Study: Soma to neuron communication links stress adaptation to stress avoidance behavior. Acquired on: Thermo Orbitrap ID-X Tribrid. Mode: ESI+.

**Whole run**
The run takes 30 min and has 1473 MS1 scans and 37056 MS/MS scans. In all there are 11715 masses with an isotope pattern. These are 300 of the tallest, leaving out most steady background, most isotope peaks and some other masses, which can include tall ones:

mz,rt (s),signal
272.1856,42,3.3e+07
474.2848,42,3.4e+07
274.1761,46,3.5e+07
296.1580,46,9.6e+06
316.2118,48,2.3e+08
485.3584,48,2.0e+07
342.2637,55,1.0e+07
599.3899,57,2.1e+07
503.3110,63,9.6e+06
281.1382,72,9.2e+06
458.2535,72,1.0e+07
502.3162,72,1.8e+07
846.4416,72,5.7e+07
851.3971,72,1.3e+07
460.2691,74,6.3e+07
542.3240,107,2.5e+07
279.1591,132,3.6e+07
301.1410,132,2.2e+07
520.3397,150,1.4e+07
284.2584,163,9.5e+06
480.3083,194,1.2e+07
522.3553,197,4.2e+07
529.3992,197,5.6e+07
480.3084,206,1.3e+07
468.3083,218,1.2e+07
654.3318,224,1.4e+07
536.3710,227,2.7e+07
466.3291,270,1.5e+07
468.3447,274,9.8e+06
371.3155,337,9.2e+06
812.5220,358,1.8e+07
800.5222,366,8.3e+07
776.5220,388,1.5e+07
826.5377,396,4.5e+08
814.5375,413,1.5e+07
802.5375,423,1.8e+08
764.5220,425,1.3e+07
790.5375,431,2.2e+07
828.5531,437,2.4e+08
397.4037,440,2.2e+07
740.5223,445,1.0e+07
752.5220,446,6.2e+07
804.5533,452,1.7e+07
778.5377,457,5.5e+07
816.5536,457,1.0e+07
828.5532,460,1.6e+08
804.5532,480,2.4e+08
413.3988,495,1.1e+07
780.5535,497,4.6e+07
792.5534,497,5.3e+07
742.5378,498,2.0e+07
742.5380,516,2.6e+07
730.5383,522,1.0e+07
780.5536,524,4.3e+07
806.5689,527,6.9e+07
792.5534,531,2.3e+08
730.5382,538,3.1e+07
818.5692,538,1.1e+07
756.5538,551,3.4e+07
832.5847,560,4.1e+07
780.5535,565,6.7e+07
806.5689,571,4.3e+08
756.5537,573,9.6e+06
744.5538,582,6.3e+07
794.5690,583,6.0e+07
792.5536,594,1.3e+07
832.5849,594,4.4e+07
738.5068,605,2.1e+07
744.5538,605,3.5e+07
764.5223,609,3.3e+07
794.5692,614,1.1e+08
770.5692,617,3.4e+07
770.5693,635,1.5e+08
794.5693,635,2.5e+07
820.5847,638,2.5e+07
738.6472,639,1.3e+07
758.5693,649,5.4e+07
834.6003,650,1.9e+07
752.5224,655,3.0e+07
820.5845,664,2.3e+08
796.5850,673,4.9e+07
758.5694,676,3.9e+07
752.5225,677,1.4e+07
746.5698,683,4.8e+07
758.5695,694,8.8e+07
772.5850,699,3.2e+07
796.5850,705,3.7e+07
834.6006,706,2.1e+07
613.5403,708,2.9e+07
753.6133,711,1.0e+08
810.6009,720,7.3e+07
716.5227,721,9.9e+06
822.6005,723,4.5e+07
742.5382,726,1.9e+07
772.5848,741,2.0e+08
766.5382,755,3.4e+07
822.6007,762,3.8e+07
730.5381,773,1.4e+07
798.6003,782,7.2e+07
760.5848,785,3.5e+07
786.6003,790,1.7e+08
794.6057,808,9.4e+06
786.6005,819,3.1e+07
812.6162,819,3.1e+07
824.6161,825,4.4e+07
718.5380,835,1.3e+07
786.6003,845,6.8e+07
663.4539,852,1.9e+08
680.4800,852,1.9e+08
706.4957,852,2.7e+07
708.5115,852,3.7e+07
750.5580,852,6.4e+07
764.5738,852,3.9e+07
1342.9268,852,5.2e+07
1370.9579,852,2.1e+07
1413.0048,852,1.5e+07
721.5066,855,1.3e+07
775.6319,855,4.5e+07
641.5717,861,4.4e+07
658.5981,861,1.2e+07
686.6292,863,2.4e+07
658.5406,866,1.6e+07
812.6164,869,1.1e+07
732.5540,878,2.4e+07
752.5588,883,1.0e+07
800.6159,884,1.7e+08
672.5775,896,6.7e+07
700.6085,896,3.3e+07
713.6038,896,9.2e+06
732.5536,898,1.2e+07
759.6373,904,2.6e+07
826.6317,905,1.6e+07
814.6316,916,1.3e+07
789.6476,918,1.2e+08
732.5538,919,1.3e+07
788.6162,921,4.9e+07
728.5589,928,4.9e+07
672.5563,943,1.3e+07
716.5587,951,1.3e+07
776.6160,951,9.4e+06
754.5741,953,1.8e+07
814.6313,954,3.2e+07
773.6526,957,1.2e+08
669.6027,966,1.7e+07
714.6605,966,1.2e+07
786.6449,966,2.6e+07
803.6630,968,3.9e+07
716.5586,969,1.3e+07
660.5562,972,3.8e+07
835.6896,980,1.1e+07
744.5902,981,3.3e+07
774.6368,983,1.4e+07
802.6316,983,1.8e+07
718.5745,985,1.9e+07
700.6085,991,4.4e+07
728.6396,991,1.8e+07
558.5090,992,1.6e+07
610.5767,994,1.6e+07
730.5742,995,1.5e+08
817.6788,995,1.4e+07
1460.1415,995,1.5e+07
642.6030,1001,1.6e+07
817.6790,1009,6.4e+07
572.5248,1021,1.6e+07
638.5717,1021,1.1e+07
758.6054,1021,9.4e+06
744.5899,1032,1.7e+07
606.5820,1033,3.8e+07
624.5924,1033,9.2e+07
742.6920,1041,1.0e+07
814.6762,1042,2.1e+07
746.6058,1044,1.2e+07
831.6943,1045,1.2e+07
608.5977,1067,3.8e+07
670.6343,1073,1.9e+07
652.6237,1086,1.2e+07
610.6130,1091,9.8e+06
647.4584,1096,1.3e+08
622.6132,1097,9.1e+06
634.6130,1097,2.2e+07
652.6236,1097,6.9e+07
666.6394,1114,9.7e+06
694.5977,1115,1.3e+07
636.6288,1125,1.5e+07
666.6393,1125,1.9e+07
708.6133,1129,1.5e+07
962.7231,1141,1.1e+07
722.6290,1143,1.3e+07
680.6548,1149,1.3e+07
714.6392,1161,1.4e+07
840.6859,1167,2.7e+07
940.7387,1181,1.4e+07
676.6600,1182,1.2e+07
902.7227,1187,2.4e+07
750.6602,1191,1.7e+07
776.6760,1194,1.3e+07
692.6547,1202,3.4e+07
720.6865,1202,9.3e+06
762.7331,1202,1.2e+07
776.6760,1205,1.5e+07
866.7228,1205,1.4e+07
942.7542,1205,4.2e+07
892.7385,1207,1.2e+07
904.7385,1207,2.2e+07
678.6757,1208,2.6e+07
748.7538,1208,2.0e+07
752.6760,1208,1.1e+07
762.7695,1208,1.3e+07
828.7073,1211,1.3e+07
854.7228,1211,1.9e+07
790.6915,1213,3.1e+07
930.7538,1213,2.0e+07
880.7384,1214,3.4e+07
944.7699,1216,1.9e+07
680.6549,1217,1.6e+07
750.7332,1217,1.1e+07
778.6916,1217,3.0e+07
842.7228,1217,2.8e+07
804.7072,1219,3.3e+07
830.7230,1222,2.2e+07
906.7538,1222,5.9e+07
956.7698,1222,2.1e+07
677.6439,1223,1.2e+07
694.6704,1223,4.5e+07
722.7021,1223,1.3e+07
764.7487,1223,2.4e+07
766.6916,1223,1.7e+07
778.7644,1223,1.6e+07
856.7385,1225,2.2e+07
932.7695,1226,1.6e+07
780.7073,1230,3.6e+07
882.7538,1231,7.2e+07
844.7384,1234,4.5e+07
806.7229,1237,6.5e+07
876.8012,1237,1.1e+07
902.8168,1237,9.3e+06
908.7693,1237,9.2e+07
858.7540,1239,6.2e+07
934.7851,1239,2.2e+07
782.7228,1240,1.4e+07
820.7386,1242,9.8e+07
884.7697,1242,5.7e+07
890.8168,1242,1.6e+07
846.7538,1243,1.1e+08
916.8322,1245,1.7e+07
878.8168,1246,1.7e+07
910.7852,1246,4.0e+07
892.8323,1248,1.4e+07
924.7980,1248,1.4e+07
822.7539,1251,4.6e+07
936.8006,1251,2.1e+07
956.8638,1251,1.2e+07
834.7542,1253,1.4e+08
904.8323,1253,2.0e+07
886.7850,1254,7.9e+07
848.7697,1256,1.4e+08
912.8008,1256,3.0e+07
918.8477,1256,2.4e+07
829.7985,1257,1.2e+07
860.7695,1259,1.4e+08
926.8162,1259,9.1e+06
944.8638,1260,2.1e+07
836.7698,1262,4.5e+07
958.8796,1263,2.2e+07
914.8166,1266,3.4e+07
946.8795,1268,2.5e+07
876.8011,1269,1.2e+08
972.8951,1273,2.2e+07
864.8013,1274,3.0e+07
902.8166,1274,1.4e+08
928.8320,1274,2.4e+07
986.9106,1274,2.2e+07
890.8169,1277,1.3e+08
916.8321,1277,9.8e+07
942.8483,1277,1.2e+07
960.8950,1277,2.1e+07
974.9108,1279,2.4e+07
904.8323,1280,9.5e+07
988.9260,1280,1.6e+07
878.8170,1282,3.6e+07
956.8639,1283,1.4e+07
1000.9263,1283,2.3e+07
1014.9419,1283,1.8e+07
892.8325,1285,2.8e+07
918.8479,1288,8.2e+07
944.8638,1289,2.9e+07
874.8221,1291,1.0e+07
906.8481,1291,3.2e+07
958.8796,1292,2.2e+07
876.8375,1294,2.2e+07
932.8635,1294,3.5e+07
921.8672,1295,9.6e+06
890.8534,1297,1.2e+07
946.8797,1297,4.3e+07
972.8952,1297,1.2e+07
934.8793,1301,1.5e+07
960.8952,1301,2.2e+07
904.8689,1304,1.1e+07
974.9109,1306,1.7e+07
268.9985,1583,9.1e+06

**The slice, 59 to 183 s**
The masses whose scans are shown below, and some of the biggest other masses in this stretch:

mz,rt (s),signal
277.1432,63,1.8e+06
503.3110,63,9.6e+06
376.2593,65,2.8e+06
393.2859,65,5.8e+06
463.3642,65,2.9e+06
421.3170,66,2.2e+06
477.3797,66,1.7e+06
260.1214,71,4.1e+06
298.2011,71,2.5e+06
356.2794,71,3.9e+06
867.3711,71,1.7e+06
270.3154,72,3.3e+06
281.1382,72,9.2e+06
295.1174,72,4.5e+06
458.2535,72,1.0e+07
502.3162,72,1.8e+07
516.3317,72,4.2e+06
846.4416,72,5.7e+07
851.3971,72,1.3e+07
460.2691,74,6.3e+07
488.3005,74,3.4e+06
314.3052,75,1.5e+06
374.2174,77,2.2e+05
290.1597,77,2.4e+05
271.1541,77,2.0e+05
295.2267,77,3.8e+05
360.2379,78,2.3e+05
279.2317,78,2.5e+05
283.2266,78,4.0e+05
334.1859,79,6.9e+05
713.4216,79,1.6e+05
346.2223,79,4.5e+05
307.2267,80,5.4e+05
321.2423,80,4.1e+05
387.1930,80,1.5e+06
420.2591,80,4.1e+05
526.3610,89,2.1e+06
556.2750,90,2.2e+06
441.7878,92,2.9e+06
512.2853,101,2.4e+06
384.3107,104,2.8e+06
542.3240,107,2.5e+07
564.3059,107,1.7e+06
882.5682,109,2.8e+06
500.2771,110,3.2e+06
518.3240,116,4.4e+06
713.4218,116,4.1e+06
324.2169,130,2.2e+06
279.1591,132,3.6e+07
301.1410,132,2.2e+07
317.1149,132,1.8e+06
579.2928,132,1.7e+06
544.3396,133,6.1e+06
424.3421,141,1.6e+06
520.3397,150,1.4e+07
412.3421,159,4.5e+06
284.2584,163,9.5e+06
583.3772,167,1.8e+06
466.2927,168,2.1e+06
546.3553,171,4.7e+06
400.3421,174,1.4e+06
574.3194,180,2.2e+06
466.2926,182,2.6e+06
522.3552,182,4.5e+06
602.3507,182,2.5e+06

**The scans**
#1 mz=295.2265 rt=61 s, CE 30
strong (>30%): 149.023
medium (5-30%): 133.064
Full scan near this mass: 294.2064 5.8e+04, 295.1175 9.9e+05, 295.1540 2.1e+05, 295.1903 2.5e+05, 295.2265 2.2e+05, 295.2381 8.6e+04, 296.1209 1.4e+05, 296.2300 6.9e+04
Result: Best ion formula, uncertain: C18H31O3+. This scan alone may not settle the call. The spectrum may be mixed.

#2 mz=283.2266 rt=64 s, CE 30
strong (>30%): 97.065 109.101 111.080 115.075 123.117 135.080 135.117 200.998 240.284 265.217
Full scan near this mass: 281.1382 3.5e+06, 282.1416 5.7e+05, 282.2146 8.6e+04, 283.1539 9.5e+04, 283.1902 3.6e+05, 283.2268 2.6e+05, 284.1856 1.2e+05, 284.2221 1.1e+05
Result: Best ion formula, uncertain: C17H31O3+. The spectrum may be mixed.
Chance of each structure for C17H30O3 [M+H]+:
  Listenolide, CCCCCCCCCCCC=C1C(=O)OC(C)C1O, p=8%
  6-[2-[(3-pentyloxiran-2-yl)methyl]cyclopropyl]hexanoic acid, CCCCCC1OC1CC1CC1CCCCCC(=O)O, p=7%
  other, p=85%
Fragment ions:
  135.117 C10H15+
  135.080 C9H11O+
  123.117 C9H15+
  115.075 C6H11O2+
  111.080 C7H11O+
  109.101 C8H13+
  97.065 C6H9O+

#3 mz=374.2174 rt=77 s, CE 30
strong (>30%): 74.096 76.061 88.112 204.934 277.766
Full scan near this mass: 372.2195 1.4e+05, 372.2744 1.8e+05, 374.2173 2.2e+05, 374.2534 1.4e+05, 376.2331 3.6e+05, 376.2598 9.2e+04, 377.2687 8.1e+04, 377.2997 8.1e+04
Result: Best ion formula, uncertain: C18H32NO7+. This scan alone may not settle the call.
Fragment ions:
  88.112 C5H14N+
  74.096 C4H12N+

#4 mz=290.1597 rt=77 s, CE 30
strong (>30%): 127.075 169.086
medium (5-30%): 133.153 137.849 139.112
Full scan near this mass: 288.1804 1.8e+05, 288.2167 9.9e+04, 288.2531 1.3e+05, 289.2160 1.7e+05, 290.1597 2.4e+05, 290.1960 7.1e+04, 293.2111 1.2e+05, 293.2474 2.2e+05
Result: Best ion formula, uncertain: C13H24NO6+.
Fragment ions:
  169.086 C9H13O3+
  139.112 C9H15O+
  127.075 C7H11O2+

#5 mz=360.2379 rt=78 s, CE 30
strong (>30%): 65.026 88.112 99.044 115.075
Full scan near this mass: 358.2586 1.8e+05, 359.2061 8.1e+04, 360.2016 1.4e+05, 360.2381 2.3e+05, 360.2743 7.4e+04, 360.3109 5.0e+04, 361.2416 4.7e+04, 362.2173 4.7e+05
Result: Best ion formula, uncertain: C18H34NO6+. The spectrum may be mixed.
Fragment ions:
  115.075 C6H11O2+
  99.044 C5H7O2+
  88.112 C5H14N+
  65.026 C4H3N+•

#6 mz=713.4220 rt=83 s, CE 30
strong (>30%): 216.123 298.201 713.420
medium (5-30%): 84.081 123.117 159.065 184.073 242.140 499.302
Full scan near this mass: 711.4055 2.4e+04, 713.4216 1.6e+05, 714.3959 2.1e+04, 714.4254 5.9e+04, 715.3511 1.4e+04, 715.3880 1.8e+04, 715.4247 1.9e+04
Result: Low-mass fragments fit 159.065 C7H11O4+, 123.117 C9H15+, 84.081 C5H10N+.

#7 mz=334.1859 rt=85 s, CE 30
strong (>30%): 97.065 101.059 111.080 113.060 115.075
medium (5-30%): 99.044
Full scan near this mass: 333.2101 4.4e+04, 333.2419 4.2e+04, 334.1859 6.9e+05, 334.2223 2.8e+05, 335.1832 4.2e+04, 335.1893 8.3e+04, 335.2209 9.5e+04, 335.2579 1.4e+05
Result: Composition C15H28NO7+; not identified further.
Fragment ions:
  115.075 C6H11O2+
  113.060 C6H9O2+
  111.080 C7H11O+
  101.059 C5H9O2+
  99.044 C5H7O2+
  97.065 C6H9O+

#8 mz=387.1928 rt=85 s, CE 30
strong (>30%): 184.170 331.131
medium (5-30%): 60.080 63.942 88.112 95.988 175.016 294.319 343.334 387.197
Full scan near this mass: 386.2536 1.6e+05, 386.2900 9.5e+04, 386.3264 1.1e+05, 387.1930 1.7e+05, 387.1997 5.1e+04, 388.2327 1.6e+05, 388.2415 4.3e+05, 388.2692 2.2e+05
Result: Mass differences fit C4H8 to 331.131. Low-mass fragments fit 88.112 C5H14N+, 60.080 C3H10N+. The spectrum may be mixed.

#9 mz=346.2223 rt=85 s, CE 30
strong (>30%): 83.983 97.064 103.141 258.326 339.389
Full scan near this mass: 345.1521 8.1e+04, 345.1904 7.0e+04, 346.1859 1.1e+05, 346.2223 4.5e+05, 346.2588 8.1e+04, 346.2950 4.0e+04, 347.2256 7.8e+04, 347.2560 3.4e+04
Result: Composition C17H32NO6+; not identified further. This scan alone may not settle the call. Some main peaks are unassigned, so the spectrum may be mixed.

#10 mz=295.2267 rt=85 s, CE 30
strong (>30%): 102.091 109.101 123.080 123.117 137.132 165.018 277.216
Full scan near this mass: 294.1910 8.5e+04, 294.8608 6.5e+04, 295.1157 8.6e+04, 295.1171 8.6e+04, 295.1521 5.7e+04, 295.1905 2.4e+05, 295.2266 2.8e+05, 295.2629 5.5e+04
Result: Best ion formula, uncertain: C18H31O3+. The spectrum may be mixed.
Fragment ions:
  277.216 C18H29O2+
  137.132 C10H17+
  123.117 C9H15+
  123.080 C8H11O+
  109.101 C8H13+

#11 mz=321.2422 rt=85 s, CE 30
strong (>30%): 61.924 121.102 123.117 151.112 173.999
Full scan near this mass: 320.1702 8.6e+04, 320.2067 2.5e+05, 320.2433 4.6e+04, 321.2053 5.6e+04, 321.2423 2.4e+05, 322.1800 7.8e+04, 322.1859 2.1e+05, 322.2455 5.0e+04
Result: Composition C20H33O3+; not identified further.
Fragment ions:
  151.112 C10H15O+
  123.117 C9H15+
  121.102 C9H13+

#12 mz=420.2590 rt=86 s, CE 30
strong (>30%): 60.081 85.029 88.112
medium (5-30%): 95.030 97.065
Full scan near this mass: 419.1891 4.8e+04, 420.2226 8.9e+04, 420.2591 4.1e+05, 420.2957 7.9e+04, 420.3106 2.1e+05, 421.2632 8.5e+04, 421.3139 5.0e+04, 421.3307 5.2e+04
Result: Best ion formula, uncertain: C20H38NO8+. This scan alone may not settle the call. The spectrum may be mixed.
Fragment ions:
  97.065 C6H9O+
  88.112 C5H14N+
  85.029 C4H5O2+
  60.081 C3H10N+

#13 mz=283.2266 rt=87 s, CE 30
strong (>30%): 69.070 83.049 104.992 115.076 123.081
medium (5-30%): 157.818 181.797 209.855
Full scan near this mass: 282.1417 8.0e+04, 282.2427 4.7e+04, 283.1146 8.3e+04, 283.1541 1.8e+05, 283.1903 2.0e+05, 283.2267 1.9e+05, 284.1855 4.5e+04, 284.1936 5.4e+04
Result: Best ion formula, uncertain: C17H31O3+. This scan alone may not settle the call. Some main peaks are unassigned, so the spectrum may be mixed. The spectrum may be mixed.

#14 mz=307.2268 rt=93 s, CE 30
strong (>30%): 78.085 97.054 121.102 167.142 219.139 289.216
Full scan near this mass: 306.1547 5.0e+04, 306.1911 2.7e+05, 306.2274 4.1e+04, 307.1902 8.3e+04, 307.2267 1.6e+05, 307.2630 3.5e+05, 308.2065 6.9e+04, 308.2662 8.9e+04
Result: Composition C19H31O3+; not identified further.
Fragment ions:
  289.216 C19H29O2+
  167.142 C11H19O+
  121.102 C9H13+

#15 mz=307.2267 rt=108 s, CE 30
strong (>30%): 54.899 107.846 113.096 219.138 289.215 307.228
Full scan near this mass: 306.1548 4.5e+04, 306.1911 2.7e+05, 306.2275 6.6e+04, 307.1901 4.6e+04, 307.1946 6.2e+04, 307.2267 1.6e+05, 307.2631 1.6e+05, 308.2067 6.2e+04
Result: Likely formula C19H30O3 ([M+H]+, ion C19H31O3+). The spectrum may be mixed.

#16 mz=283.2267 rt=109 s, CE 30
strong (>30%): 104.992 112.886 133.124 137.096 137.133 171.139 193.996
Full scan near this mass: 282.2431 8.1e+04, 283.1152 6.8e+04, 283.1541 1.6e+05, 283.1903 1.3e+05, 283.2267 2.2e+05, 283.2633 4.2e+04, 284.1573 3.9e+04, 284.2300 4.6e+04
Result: Best ion formula, uncertain: C17H31O3+. This scan alone may not settle the call. The spectrum may be mixed.

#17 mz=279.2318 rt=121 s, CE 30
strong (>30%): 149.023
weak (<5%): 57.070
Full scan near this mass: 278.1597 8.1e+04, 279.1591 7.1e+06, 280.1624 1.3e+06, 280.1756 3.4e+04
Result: Best ion formula, uncertain: C18H31O2+. Another ion of the same compound would help confirm this. Some main peaks are unassigned, so the spectrum may be mixed. The spectrum may be mixed.

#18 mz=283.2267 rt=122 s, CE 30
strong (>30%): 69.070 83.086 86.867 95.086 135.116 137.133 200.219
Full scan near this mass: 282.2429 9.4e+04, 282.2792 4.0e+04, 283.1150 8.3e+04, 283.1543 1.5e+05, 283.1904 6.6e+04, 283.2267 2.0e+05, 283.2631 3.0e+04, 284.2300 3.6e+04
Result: Best ion formula, uncertain: C17H31O3+. The spectrum may be mixed.
Fragment ions:
  137.133 C10H17+
  135.116 C10H15+
  95.086 C7H11+
  83.086 C6H11+
  69.070 C5H9+

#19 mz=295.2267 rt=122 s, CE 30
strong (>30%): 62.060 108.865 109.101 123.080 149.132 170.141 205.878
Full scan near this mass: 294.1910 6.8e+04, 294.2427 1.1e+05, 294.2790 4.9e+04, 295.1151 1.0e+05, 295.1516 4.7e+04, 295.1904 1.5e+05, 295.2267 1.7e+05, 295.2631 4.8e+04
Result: Best ion formula, uncertain: C18H31O3+. The spectrum may be mixed.
Chance of each structure for C18H30O3 [M+H]+:
  1-adamantylmethoxymethyl 2,2-dimethylbutanoate, CCC(C)(C)C(=O)OCOCC12CC3CC(CC(C3)C1)C2, p=10%
  other, p=90%
Fragment ions:
  149.132 C11H17+
  123.080 C8H11O+
  109.101 C8H13+

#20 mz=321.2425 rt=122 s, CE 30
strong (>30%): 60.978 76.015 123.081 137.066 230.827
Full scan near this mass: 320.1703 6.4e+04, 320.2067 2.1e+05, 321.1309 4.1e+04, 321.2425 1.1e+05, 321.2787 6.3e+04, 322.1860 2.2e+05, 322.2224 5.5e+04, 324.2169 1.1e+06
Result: Best ion formula, uncertain: C20H33O3+. Some main peaks are unassigned, so the spectrum may be mixed. The spectrum may be mixed.

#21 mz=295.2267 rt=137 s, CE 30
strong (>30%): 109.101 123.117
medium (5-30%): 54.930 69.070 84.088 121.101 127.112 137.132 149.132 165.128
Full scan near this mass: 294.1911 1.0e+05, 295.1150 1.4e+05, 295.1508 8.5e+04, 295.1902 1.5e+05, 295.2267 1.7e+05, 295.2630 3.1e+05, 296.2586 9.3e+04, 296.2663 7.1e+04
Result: Likely formula C18H30O3 ([M+H]+, ion C18H31O3+). The spectrum may be mixed.
Fragment ions:
  165.128 C11H17O+
  149.132 C11H17+
  137.132 C10H17+
  127.112 C8H15O+
  123.117 C9H15+
  121.101 C9H13+
  109.101 C8H13+
  69.070 C5H9+

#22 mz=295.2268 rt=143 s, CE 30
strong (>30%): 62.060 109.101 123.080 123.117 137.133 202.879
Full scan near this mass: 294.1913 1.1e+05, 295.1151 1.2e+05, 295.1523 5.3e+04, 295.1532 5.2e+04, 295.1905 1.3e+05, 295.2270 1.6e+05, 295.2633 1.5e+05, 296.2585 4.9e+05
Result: Composition C18H31O3+; not identified further.
Fragment ions:
  137.133 C10H17+
  123.117 C9H15+
  123.080 C8H11O+
  109.101 C8H13+

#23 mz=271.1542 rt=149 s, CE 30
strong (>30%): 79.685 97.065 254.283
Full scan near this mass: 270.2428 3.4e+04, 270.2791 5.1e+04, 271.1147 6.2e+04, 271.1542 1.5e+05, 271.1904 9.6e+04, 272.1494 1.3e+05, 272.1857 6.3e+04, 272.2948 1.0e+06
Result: Best ion formula, uncertain: C14H23O5+. Another ion of the same compound would help confirm this. Some main peaks are unassigned, so the spectrum may be mixed. The spectrum may be mixed.

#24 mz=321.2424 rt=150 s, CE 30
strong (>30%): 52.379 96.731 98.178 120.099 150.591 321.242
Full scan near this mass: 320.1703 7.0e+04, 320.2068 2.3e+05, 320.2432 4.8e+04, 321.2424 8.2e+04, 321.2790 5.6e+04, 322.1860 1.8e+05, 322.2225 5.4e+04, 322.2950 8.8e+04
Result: Best ion formula, uncertain: C20H33O3+. This scan alone may not settle the call. Some main peaks are unassigned, so the spectrum may be mixed. The spectrum may be mixed.

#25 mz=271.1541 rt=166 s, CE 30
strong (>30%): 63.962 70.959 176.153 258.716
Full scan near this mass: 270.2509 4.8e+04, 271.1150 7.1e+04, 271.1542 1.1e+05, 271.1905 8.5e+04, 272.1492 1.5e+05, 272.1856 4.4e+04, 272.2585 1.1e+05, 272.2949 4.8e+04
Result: Best ion formula, uncertain: C14H23O5+. Another ion of the same compound would help confirm this. Some main peaks are unassigned, so the spectrum may be mixed. The spectrum may be mixed.

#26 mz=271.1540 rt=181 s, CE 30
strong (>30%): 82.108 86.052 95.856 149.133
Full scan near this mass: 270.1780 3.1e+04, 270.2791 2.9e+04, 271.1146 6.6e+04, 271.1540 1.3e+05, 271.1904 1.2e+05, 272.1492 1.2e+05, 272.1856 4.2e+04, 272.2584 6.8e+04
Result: Best ion formula, uncertain: C14H23O5+. Another ion of the same compound would help confirm this. Some main peaks are unassigned, so the spectrum may be mixed. The spectrum may be mixed.

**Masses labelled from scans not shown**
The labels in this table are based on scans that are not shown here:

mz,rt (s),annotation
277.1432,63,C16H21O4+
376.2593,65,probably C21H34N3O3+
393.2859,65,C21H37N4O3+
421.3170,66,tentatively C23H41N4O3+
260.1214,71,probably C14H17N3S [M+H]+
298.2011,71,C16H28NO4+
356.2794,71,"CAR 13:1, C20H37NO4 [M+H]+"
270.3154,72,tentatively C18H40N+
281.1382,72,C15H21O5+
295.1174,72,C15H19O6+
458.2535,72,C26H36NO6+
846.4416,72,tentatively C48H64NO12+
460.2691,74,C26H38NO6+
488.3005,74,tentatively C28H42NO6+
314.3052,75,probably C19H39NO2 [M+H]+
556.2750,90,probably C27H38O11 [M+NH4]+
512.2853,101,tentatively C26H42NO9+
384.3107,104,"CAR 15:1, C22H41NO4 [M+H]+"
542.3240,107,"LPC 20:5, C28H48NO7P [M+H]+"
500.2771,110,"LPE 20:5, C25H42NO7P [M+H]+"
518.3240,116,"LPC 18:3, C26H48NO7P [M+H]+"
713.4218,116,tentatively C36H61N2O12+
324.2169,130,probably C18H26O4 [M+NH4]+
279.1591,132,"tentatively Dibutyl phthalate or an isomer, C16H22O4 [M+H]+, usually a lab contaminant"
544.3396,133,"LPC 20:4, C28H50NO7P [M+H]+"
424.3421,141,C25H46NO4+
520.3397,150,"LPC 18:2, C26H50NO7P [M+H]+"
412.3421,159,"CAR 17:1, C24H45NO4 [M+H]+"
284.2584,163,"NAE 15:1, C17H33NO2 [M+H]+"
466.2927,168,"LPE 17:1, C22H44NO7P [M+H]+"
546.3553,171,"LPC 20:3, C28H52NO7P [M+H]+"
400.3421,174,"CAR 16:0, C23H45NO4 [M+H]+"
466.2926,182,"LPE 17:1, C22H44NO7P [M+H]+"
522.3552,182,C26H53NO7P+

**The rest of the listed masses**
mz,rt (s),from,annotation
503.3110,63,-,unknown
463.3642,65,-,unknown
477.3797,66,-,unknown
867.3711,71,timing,probably [M+K]+ of the molecule that gives 846.4416 (tentatively C48H60O12)
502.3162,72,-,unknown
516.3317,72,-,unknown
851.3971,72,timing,probably [M+Na]+ of the molecule that gives 846.4416 (tentatively C48H60O12)
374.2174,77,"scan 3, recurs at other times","tentatively C18H32NO7+ (perhaps background, or a peak's tail)"
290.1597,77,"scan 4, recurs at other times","tentatively C13H24NO6+ (perhaps background, or a peak's tail)"
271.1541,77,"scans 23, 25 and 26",tentatively C14H23O5+ (the spectrum may be mixed)
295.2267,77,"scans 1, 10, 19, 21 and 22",probably C18H30O3 [M+H]+ (the spectrum may be mixed)
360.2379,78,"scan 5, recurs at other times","tentatively C18H34NO6+ (the spectrum may be mixed) (perhaps background, or a peak's tail)"
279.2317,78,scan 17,tentatively C18H31O2+ (the spectrum may be mixed)
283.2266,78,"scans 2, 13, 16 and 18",tentatively C17H31O3+ (the spectrum may be mixed)
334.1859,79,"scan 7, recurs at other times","C15H28NO7+ (perhaps background, or a peak's tail)"
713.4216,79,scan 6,unknown
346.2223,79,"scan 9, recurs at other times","probably C17H32NO6+ (the spectrum may be mixed) (perhaps background, or a peak's tail)"
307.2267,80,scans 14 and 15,probably C19H30O3 [M+H]+ (the spectrum may be mixed)
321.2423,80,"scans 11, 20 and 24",C20H33O3+
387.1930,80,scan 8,unknown
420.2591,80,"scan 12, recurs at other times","tentatively C20H38NO8+ (the spectrum may be mixed) (perhaps background, or a peak's tail)"
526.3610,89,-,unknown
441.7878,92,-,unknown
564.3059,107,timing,probably [M+Na]+ of the molecule that gives 542.3240 (LPC 20:5)
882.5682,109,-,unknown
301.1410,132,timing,"probably [M+Na]+ of the molecule that gives 279.1591 (tentatively Dibutyl phthalate or an isomer), usually a lab contaminant"
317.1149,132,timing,"probably [M+K]+ of the molecule that gives 279.1591 (tentatively Dibutyl phthalate or an isomer), usually a lab contaminant"
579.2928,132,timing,"probably [2M+Na]+ of the molecule that gives 279.1591 (tentatively Dibutyl phthalate or an isomer), usually a lab contaminant"
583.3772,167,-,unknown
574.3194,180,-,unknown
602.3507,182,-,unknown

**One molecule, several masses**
- At 72 s, 3 masses probably come from one molecule, C48H60O12: 846.4416 [M+NH4]+, 851.3971 [M+Na]+ and 867.3711 [M+K]+.
- At 107 s, 2 masses probably come from one molecule, LPC 20:5 (C28H48NO7P): 542.3240 [M+H]+ and 564.3059 [M+Na]+.
- At 132 s, 4 masses probably come from one molecule, tentatively Dibutyl phthalate or an isomer (C16H22O4), usually a lab contaminant: 279.1591 [M+H]+, 301.1410 [M+Na]+, 317.1149 [M+K]+ and 579.2928 [2M+Na]+.